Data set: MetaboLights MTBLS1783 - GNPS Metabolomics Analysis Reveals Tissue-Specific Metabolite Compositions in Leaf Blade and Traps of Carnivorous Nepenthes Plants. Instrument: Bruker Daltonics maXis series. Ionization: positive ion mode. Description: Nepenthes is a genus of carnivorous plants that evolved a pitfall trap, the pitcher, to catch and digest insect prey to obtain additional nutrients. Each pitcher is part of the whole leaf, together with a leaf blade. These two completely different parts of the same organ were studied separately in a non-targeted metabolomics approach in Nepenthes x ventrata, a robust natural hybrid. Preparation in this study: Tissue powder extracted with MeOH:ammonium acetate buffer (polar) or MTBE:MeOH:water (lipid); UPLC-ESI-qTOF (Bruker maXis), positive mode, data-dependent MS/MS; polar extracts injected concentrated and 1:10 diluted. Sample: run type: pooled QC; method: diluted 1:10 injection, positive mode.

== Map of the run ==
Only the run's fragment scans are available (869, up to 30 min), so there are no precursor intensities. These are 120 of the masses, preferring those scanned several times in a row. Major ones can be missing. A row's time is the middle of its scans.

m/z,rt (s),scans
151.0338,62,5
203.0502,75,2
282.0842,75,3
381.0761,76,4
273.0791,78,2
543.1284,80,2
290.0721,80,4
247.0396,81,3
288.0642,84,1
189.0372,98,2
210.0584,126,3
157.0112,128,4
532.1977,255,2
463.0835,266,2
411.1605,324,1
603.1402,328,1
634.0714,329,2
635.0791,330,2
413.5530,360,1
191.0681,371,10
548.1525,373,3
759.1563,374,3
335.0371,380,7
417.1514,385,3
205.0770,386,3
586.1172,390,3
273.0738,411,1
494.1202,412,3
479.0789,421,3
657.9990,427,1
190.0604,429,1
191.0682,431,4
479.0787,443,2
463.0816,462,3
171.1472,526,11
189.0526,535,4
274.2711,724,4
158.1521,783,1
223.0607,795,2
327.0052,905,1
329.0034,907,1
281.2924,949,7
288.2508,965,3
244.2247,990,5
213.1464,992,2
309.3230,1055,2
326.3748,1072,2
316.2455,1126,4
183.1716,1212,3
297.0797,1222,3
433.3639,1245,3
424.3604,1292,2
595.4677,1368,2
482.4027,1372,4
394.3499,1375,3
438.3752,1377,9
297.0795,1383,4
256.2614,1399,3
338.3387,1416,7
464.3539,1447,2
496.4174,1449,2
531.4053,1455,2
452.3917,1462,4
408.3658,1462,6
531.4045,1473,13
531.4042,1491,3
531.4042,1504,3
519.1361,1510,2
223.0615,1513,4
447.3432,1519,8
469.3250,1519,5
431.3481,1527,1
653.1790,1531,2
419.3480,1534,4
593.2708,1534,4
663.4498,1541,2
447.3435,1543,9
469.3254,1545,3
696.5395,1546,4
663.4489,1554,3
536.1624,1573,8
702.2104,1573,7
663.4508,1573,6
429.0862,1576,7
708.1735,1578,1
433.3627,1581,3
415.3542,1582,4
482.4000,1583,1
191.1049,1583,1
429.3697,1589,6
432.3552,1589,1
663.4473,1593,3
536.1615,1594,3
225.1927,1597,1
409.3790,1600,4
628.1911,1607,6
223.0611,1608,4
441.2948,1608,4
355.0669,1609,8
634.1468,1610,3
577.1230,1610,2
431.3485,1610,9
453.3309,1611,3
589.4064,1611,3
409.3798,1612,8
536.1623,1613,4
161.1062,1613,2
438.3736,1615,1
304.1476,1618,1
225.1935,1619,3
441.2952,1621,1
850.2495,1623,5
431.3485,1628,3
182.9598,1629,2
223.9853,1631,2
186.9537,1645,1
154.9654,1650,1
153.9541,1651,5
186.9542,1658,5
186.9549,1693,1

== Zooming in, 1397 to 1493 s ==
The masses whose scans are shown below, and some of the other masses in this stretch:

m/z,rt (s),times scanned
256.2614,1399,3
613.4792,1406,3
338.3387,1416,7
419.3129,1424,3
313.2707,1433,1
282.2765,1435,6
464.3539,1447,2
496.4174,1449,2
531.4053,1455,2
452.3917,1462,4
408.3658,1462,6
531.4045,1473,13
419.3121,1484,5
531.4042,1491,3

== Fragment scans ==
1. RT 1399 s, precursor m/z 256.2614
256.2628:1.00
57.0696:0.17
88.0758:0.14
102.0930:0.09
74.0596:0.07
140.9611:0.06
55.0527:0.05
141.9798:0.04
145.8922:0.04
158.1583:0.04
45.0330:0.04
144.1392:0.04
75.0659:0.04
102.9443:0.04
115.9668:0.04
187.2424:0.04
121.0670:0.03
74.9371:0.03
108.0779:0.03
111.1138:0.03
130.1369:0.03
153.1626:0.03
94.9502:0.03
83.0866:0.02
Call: [M+H]+ of C16H33NO; a weak lead is Palmitamide, CCCCCCCCCCCCCCCC(N)=O or something close to it.

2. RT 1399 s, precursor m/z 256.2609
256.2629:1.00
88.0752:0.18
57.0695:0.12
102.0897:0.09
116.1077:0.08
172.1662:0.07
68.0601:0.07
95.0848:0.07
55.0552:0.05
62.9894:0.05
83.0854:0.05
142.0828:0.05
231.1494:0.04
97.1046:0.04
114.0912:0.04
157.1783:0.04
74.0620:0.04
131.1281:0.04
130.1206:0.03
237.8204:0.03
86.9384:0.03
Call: Ion C16H34NO+, likely [M+H]+ of C16H33NO; structure open.

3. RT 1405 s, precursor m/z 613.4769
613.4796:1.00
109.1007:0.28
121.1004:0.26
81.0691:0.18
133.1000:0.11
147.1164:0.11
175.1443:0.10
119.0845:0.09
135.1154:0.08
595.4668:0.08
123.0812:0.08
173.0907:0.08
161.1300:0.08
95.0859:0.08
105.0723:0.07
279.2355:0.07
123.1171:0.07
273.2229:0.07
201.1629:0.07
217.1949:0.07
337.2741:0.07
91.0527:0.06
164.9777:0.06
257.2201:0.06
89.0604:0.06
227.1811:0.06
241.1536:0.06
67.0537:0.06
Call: Ion C39H65O5+, likely [M+H]+ of C39H64O5; structure open. This scan alone may not settle the call. Estimated probability 0.80.
Peak formulas, by exact mass:
67.0537: C5H7+
81.0691: C6H9+
95.0859: C7H11+
109.1007: C8H13+
119.0845: C9H11+
121.1004: C9H13+
123.0812: C8H11O+
123.1171: C9H15+
133.1000: C10H13+
135.1154: C10H15+
147.1164: C11H15+
201.1629: C15H21+
217.1949: C16H25+
273.2229: C19H29O+
337.2741: C21H37O3+
595.4668: C39H63O4+
613.4796: C39H65O5+ (precursor)

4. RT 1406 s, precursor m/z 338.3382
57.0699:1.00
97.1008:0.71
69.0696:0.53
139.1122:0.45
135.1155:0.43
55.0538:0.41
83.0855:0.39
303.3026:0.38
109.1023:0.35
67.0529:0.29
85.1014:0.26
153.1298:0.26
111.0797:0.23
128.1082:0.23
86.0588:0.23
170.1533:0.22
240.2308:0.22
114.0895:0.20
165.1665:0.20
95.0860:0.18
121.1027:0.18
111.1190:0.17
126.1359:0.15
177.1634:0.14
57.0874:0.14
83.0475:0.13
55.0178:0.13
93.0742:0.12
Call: Ion C22H44NO+, likely [M+H]+ of C22H43NO; structure open. This scan alone may not settle the call. Estimated probability 0.90.
Peak formulas, by exact mass:
55.0178: C3H3O+
55.0538: C4H7+
57.0699: C4H9+
67.0529: C5H7+
69.0696: C5H9+
83.0855: C6H11+
85.1014: C6H13+
86.0588: C4H8NO+
95.0860: C7H11+
97.1008: C7H13+
111.0797: C7H11O+
135.1155: C10H15+
139.1122: C9H15O+
170.1533: C10H20NO+
177.1634: C13H21+
240.2308: C15H30NO+
303.3026: C22H39+

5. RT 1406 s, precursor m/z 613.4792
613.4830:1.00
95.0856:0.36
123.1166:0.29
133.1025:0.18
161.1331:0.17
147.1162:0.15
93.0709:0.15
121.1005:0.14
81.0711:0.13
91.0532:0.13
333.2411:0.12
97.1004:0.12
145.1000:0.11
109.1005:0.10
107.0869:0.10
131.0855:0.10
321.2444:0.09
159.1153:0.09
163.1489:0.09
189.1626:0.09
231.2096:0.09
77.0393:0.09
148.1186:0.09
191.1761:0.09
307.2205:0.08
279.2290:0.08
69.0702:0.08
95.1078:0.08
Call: Ion C39H65O5+, likely [M+H]+ of C39H64O5; structure open. Estimated probability 0.86.
Peak formulas, by exact mass:
69.0702: C5H9+
77.0393: C6H5+
91.0532: C7H7+
93.0709: C7H9+
95.0856: C7H11+
97.1004: C7H13+
109.1005: C8H13+
121.1005: C9H13+
123.1166: C9H15+
131.0855: C10H11+
145.1000: C11H13+
147.1162: C11H15+
159.1153: C12H15+
161.1331: C12H17+
163.1489: C12H19+
189.1626: C14H21+
231.2096: C17H27+
333.2411: C21H33O3+
613.4830: C39H65O5+ (precursor)

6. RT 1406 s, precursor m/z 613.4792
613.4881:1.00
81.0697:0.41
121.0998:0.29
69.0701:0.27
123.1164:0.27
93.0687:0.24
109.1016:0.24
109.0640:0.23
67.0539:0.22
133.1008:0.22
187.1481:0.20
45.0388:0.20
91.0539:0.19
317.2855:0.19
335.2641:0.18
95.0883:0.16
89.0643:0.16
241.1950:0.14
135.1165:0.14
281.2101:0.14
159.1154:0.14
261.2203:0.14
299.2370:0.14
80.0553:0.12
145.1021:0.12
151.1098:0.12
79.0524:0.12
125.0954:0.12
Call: Tentative formulas, best first: C39H65O5+, score 0.56. Top candidate: [M+H]+ of C39H64O5. Assuming C39H65O5+: fragment formulas: 317.2855 C22H37O+, 299.2370 C21H31O+, 281.2101 C17H29O3+, 261.2203 C18H29O+, 241.1950 C18H25+, 187.1481 C14H19+, 159.1154 C12H15+, 145.1021 C11H13+, 135.1165 C10H15+, 133.1008 C10H13+, 125.0954 C8H13O+, 123.1164 C9H15+, 121.0998 C9H13+, 109.1016 C8H13+, 109.0640 C7H9O+, 93.0687 C7H9+, 91.0539 C7H7+, 81.0697 C6H9+, 69.0701 C5H9+, 67.0539 C5H7+. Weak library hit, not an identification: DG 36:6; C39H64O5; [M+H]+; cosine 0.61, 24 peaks.

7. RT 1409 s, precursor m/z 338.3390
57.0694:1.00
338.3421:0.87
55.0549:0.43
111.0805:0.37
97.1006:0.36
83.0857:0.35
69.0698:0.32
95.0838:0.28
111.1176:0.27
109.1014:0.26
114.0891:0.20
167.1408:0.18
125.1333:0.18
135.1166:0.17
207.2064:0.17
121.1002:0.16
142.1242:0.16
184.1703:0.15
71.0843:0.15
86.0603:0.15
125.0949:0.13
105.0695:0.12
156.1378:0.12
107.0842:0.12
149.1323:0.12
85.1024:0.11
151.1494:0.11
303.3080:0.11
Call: Probably FA 22:1 amide, C22H43NO, as [M+H]+. Estimated probability 0.84.
Peak formulas, by exact mass:
55.0549: C4H7+
57.0694: C4H9+
69.0698: C5H9+
71.0843: C5H11+
83.0857: C6H11+
86.0603: C4H8NO+
97.1006: C7H13+
105.0695: C8H9+
107.0842: C8H11+
109.1014: C8H13+
111.0805: C7H11O+
111.1176: C8H15+
121.1002: C9H13+
125.0949: C8H13O+
125.1333: C9H17+
135.1166: C10H15+
149.1323: C11H17+
156.1378: C9H18NO+
184.1703: C11H22NO+
338.3421: C22H44NO+ (precursor)

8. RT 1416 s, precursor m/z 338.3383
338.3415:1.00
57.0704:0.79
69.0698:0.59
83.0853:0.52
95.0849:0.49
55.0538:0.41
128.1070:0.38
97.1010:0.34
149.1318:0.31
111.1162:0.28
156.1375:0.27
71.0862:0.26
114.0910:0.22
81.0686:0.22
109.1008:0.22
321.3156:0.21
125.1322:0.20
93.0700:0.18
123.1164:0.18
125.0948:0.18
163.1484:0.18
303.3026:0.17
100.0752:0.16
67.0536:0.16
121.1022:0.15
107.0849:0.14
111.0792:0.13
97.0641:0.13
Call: Probably FA 22:1 amide, C22H43NO, as [M+H]+. Estimated probability 0.83.
Peak formulas, by exact mass:
55.0538: C4H7+
57.0704: C4H9+
67.0536: C5H7+
69.0698: C5H9+
71.0862: C5H11+
81.0686: C6H9+
83.0853: C6H11+
93.0700: C7H9+
95.0849: C7H11+
97.0641: C6H9O+
97.1010: C7H13+
100.0752: C5H10NO+
107.0849: C8H11+
109.1008: C8H13+
111.0792: C7H11O+
111.1162: C8H15+
114.0910: C6H12NO+
121.1022: C9H13+
123.1164: C9H15+
125.0948: C8H13O+
125.1322: C9H17+
128.1070: C7H14NO+
149.1318: C11H17+
156.1375: C9H18NO+
163.1484: C12H19+
303.3026: C22H39+
321.3156: C22H41O+
338.3415: C22H44NO+ (precursor)

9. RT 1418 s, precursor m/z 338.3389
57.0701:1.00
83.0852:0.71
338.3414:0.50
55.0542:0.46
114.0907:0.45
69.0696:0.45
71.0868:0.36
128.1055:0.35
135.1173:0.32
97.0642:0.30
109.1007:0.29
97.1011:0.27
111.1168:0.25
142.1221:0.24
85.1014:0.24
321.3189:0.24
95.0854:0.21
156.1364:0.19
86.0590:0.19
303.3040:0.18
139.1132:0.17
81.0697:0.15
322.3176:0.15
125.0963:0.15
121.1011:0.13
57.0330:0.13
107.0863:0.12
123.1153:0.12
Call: Probably FA 22:1 amide, C22H43NO, as [M+H]+. Estimated probability 0.76.
Peak formulas, by exact mass:
55.0542: C4H7+
57.0330: C3H5O+
57.0701: C4H9+
69.0696: C5H9+
81.0697: C6H9+
83.0852: C6H11+
85.1014: C6H13+
86.0590: C4H8NO+
95.0854: C7H11+
97.0642: C6H9O+
97.1011: C7H13+
107.0863: C8H11+
109.1007: C8H13+
111.1168: C8H15+
114.0907: C6H12NO+
121.1011: C9H13+
123.1153: C9H15+
125.0963: C8H13O+
128.1055: C7H14NO+
135.1173: C10H15+
142.1221: C8H16NO+
303.3040: C22H39+
338.3414: C22H44NO+ (precursor)

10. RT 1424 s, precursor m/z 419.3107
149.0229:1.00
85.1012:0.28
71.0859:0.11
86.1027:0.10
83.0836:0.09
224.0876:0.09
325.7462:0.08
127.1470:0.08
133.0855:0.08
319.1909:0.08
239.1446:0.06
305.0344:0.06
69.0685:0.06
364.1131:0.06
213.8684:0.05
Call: Ion C26H43O4+, likely [M+H]+ of C26H42O4; structure open. Estimated probability 0.93. Class: Benzene and substituted derivatives.
Peak formulas, by exact mass:
69.0685: C5H9+
71.0859: C5H11+
85.1012: C6H13+
127.1470: C9H19+
149.0229: C8H5O3+
319.1909: C19H27O4+

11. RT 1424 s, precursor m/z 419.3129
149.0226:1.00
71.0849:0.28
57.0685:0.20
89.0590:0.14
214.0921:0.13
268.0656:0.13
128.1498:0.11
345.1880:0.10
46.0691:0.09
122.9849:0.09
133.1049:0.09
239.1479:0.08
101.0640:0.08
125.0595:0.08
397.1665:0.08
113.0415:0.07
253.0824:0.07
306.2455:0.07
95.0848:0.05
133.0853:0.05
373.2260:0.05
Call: Ion C26H43O4+, likely [M+H]+ of C26H42O4; structure open. Estimated probability 0.82. Class: Benzene and substituted derivatives.
Chance of each structure for C26H42O4 [M+H]+:
Diisononyl phthalate, CC(C)CCCCCCOC(=O)c1ccccc1C(=O)OCCCCCCC(C)C (0.13)
Octyl decyl phthalate, CCCCCCCCCCOC(=O)c1ccccc1C(=O)OCCCCCCCC (0.06)
bis(2,6-dimethylheptyl) benzene-1,2-dicarboxylate, CC(C)CCCC(C)COC(=O)c1ccccc1C(=O)OCC(C)CCCC(C)C (0.03)
something else (0.78)
Peak formulas, by exact mass:
57.0685: C4H9+
71.0849: C5H11+
95.0848: C7H11+
125.0595: C7H9O2+
149.0226: C8H5O3+

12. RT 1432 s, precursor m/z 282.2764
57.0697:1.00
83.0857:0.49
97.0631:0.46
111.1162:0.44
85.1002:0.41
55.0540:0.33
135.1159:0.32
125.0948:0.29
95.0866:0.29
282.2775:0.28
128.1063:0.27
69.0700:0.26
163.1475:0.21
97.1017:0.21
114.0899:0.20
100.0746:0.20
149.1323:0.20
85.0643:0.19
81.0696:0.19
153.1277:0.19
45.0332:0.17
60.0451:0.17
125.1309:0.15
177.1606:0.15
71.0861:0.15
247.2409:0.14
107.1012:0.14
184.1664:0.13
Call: Tentative composition C18H36NO+. Estimated probability 0.57.
Peak formulas, by exact mass:
45.0332: C2H5O+
55.0540: C4H7+
57.0697: C4H9+
60.0451: C2H6NO+
69.0700: C5H9+
71.0861: C5H11+
81.0696: C6H9+
83.0857: C6H11+
85.0643: C5H9O+
85.1002: C6H13+
95.0866: C7H11+
97.1017: C7H13+
100.0746: C5H10NO+
111.1162: C8H15+
114.0899: C6H12NO+
125.0948: C8H13O+
128.1063: C7H14NO+
135.1159: C10H15+
149.1323: C11H17+
153.1277: C10H17O+
247.2409: C18H31+
282.2775: C18H36NO+ (precursor)

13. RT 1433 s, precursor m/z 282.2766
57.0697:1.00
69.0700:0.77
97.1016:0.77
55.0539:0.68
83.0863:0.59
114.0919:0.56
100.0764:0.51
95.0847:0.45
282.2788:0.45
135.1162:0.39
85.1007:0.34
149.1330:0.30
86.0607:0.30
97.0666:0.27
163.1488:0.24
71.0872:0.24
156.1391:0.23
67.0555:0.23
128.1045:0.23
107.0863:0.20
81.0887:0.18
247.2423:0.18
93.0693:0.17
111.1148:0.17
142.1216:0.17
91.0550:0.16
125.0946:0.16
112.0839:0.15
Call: Tentatively the lipid FA 18:1 amide (C18H35NO, [M+H]+). Estimated probability 0.51.
Peak formulas, by exact mass:
55.0539: C4H7+
57.0697: C4H9+
69.0700: C5H9+
83.0863: C6H11+
85.1007: C6H13+
86.0607: C4H8NO+
91.0550: C7H7+
93.0693: C7H9+
95.0847: C7H11+
97.1016: C7H13+
100.0764: C5H10NO+
107.0863: C8H11+
114.0919: C6H12NO+
125.0946: C8H13O+
135.1162: C10H15+
142.1216: C8H16NO+
149.1330: C11H17+
156.1391: C9H18NO+
247.2423: C18H31+
282.2788: C18H36NO+ (precursor)

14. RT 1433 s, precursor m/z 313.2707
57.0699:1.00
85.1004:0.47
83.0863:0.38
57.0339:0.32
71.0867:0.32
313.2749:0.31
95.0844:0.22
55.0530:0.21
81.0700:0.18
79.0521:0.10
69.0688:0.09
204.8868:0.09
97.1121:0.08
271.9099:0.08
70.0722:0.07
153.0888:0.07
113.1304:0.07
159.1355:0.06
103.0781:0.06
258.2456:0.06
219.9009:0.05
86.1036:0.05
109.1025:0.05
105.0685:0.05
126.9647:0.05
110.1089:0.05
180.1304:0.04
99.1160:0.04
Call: Tentative composition C19H37O3+. Estimated probability 0.80.
Peak formulas, by exact mass:
55.0530: C4H7+
57.0339: C3H5O+
57.0699: C4H9+
69.0688: C5H9+
81.0700: C6H9+
83.0863: C6H11+
85.1004: C6H13+
95.0844: C7H11+
105.0685: C8H9+
313.2749: C19H37O3+ (precursor)

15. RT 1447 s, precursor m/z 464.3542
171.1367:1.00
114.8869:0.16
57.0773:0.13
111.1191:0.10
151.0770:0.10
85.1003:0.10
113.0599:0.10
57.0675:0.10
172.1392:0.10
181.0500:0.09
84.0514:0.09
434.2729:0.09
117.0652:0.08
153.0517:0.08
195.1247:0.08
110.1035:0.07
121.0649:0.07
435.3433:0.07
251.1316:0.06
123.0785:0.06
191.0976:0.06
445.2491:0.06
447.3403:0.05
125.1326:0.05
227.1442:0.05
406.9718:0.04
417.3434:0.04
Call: [M+NH4]+ of C24H46O7; a weak lead is Tetraethylene glycol di(2-ethylhexanoate), CCCCC(CC)C(=O)OCCOCCOCCOCCOC(=O)C(CC)CCCC or something close to it. Estimated probability 0.56.
Chance of each structure for C24H46O7 [M+NH4]+:
Tetraethylene glycol di(2-ethylhexanoate), CCCCC(CC)C(=O)OCCOCCOCCOCCOC(=O)C(CC)CCCC (0.45)
something else (0.55)
Peak formulas, by exact mass:
85.1003: C6H13+
113.0599: C6H9O2+
121.0649: C8H9O+
125.1326: C9H17+
171.1367: C10H19O2+
181.0500: C9H9O4+
227.1442: C16H19O+

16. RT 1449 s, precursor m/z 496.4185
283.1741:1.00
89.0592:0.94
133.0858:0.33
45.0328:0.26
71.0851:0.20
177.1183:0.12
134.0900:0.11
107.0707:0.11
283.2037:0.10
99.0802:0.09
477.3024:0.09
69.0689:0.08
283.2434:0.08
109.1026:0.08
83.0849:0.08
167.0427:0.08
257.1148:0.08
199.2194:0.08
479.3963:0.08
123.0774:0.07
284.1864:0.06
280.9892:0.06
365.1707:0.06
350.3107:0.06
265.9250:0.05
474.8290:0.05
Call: Tentative composition C26H58NO7+. Estimated probability 0.66.
Chance of each structure for C26H54O7 [M+NH4]+:
3,6,9,12,15,18-Hexaoxadotriacontan-1-ol, CCCCCCCCCCCCCCOCCOCCOCCOCCOCCOCCO (0.32)
something else (0.68)
Peak formulas, by exact mass:
45.0328: C2H5O+
69.0689: C5H9+
71.0851: C5H11+
83.0849: C6H11+
99.0802: C6H11O+
107.0707: C4H11O3+
283.1741: C12H27O7+
479.3963: C26H55O7+

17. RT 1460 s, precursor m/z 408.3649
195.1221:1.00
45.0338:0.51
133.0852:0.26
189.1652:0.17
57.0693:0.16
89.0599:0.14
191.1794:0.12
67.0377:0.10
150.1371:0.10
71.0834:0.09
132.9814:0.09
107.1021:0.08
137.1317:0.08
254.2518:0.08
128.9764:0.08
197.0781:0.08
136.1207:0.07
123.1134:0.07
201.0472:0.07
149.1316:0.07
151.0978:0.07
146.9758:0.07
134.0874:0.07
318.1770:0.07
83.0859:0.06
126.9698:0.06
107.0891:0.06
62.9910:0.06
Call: Ion C22H50NO5+, likely [M+NH4]+ of C22H46O5; structure open. Estimated probability 0.78. Class: Organooxygen compounds. This scan alone may not settle the call.
Chance of each structure for C22H46O5 [M+NH4]+:
2-[2-[2-(2-tetradecoxyethoxy)ethoxy]ethoxy]ethanol, CCCCCCCCCCCCCCOCCOCCOCCOCCO (0.24)
something else (0.76)
Peak formulas, by exact mass:
45.0338: C2H5O+
57.0693: C4H9+
83.0859: C6H11+
137.1317: C10H17+
149.1316: C11H17+
191.1794: C14H23+
195.1221: C8H19O5+

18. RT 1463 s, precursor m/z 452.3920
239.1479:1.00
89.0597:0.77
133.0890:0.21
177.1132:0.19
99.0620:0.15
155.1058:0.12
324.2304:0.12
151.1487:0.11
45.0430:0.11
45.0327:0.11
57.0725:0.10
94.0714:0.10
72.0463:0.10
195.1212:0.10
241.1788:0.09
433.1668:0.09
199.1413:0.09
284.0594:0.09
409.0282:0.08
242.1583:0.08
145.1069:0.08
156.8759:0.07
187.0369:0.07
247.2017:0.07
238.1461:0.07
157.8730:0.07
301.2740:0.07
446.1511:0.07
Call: Tentative composition C24H54NO6+. Estimated probability 0.58.
Peak formulas, by exact mass:
45.0327: C2H5O+
151.1487: C11H19+
155.1058: C9H15O2+
195.1212: C8H19O5+
239.1479: C10H23O6+
241.1788: C14H25O3+

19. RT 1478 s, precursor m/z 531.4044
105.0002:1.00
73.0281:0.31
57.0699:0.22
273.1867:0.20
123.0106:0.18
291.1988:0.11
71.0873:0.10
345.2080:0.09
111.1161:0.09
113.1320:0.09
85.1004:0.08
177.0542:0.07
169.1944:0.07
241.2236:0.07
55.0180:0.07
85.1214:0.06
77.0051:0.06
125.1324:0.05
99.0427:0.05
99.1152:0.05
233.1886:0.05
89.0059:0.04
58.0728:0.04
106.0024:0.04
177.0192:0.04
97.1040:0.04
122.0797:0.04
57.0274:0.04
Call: [M+H]+ of C30H58O5S; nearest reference CCCCCCCCCCCCOC(=O)CCSCCC(=O)OCCCCCCC(O)CCCCC, or a close isomer. Branching and double-bond position are not determined by this spectrum. Compound class: Organic acids and derivatives > Carboxylic acids and derivatives.
Peak formulas, by exact mass:
73.0281: C3H5O2+
77.0051: C2H5OS+
85.1004: C6H13+
89.0059: C3H5OS+
105.0002: C3H5O2S+
111.1161: C8H15+
113.1320: C8H17+
123.0106: C3H7O3S+
125.1324: C9H17+
169.1944: C12H25+
273.1867: C15H29O2S+
291.1988: C15H31O3S+
345.2080: C18H33O4S+

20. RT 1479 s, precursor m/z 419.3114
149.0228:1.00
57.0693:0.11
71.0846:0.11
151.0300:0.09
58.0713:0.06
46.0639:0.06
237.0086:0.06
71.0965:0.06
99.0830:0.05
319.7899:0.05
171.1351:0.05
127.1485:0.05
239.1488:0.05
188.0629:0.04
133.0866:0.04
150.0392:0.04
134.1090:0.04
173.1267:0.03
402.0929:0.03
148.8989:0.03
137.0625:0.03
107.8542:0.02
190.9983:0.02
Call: Tentative composition C26H43O4+. Estimated probability 0.89. Class: Benzene and substituted derivatives.
Chance of each structure for C26H42O4 [M+H]+:
Diisononyl phthalate, CC(C)CCCCCCOC(=O)c1ccccc1C(=O)OCCCCCCC(C)C (0.21)
Octyl decyl phthalate, CCCCCCCCCCOC(=O)c1ccccc1C(=O)OCCCCCCCC (0.04)
Dinonyl phthalate, CCCCCCCCCOC(=O)c1ccccc1C(=O)OCCCCCCCCC (0.03)
something else (0.72)
Peak formulas, by exact mass:
57.0693: C4H9+
71.0846: C5H11+
127.1485: C9H19+
149.0228: C8H5O3+

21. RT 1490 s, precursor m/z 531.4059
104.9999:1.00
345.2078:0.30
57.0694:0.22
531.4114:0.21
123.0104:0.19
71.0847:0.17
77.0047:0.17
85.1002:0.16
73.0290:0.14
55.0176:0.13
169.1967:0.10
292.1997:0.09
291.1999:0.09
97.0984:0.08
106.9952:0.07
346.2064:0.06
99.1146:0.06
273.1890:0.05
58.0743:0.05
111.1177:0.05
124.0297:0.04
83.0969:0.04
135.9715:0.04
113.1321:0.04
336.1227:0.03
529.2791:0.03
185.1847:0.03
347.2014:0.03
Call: Ion C30H59O5S+, likely [M+H]+ of C30H58O5S; structure open. Estimated probability 0.94. Class: Carboxylic acids and derivatives.
Peak formulas, by exact mass:
55.0176: C3H3O+
57.0694: C4H9+
71.0847: C5H11+
73.0290: C3H5O2+
77.0047: C2H5OS+
85.1002: C6H13+
104.9999: C3H5O2S+
111.1177: C8H15+
123.0104: C3H7O3S+
273.1890: C15H29O2S+
291.1999: C15H31O3S+
345.2078: C18H33O4S+
531.4114: C30H59O5S+ (precursor)

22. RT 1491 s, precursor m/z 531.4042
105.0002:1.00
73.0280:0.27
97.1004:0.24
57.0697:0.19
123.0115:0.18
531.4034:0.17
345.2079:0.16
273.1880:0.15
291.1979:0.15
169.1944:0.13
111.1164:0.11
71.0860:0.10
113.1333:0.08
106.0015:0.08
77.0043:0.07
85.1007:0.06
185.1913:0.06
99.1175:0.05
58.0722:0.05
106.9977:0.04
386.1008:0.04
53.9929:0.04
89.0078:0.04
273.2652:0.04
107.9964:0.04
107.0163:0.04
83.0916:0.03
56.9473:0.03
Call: Level 3: C30H58O5S | [M+H]+ | CCCCCCCCCCCCOC(=O)CCSCCC(=O)OCCCCCCC(O)CCCCC or isomer Chain, branch and double-bond positions are not determined. Compound class: Organic acids and derivatives / Carboxylic acids and derivatives.
Peak formulas, by exact mass:
71.0860: C5H11+
73.0280: C3H5O2+
77.0043: C2H5OS+
85.1007: C6H13+
97.1004: C7H13+
99.1175: C7H15+
105.0002: C3H5O2S+
111.1164: C8H15+
113.1333: C8H17+
123.0115: C3H7O3S+
169.1944: C12H25+
273.1880: C15H29O2S+
291.1979: C15H31O3S+
345.2079: C18H33O4S+
531.4034: C30H59O5S+ (precursor)

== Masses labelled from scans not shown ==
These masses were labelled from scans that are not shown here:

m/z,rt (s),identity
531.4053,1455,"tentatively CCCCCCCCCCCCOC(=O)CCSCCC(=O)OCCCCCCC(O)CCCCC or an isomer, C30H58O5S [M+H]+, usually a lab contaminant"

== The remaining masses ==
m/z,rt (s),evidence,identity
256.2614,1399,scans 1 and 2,"tentatively Palmitamide or an isomer, C16H33NO [M+H]+, usually a lab contaminant"
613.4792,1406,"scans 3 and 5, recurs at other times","probably C39H64O5 [M+H]+ (perhaps background, or a peak's tail)"
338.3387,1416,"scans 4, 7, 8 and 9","likely FA 22:1 amide, C22H43NO [M+H]+, usually a lab contaminant"
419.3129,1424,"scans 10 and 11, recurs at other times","probably C26H42O4 [M+H]+ (perhaps background, or a peak's tail)"
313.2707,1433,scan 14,tentatively C19H37O3+
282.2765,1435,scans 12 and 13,"tentatively FA 18:1 amide, C18H35NO [M+H]+, usually a lab contaminant"
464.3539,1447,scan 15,"tentatively Tetraethylene glycol di(2-ethylhexanoate) or an isomer, C24H46O7 [M+NH4]+, usually a lab contaminant"
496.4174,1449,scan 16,tentatively C26H58NO7+
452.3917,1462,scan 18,tentatively C24H54NO6+
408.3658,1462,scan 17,probably C22H46O5 [M+NH4]+
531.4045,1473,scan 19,"tentatively CCCCCCCCCCCCOC(=O)CCSCCC(=O)OCCCCCCC(O)CCCCC or an isomer, C30H58O5S [M+H]+, usually a lab contaminant"
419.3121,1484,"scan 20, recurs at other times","tentatively C26H43O4+ (perhaps background, or a peak's tail)"
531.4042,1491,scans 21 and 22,"tentatively CCCCCCCCCCCCOC(=O)CCSCCC(=O)OCCCCCCC(O)CCCCC or an isomer, C30H58O5S [M+H]+, usually a lab contaminant"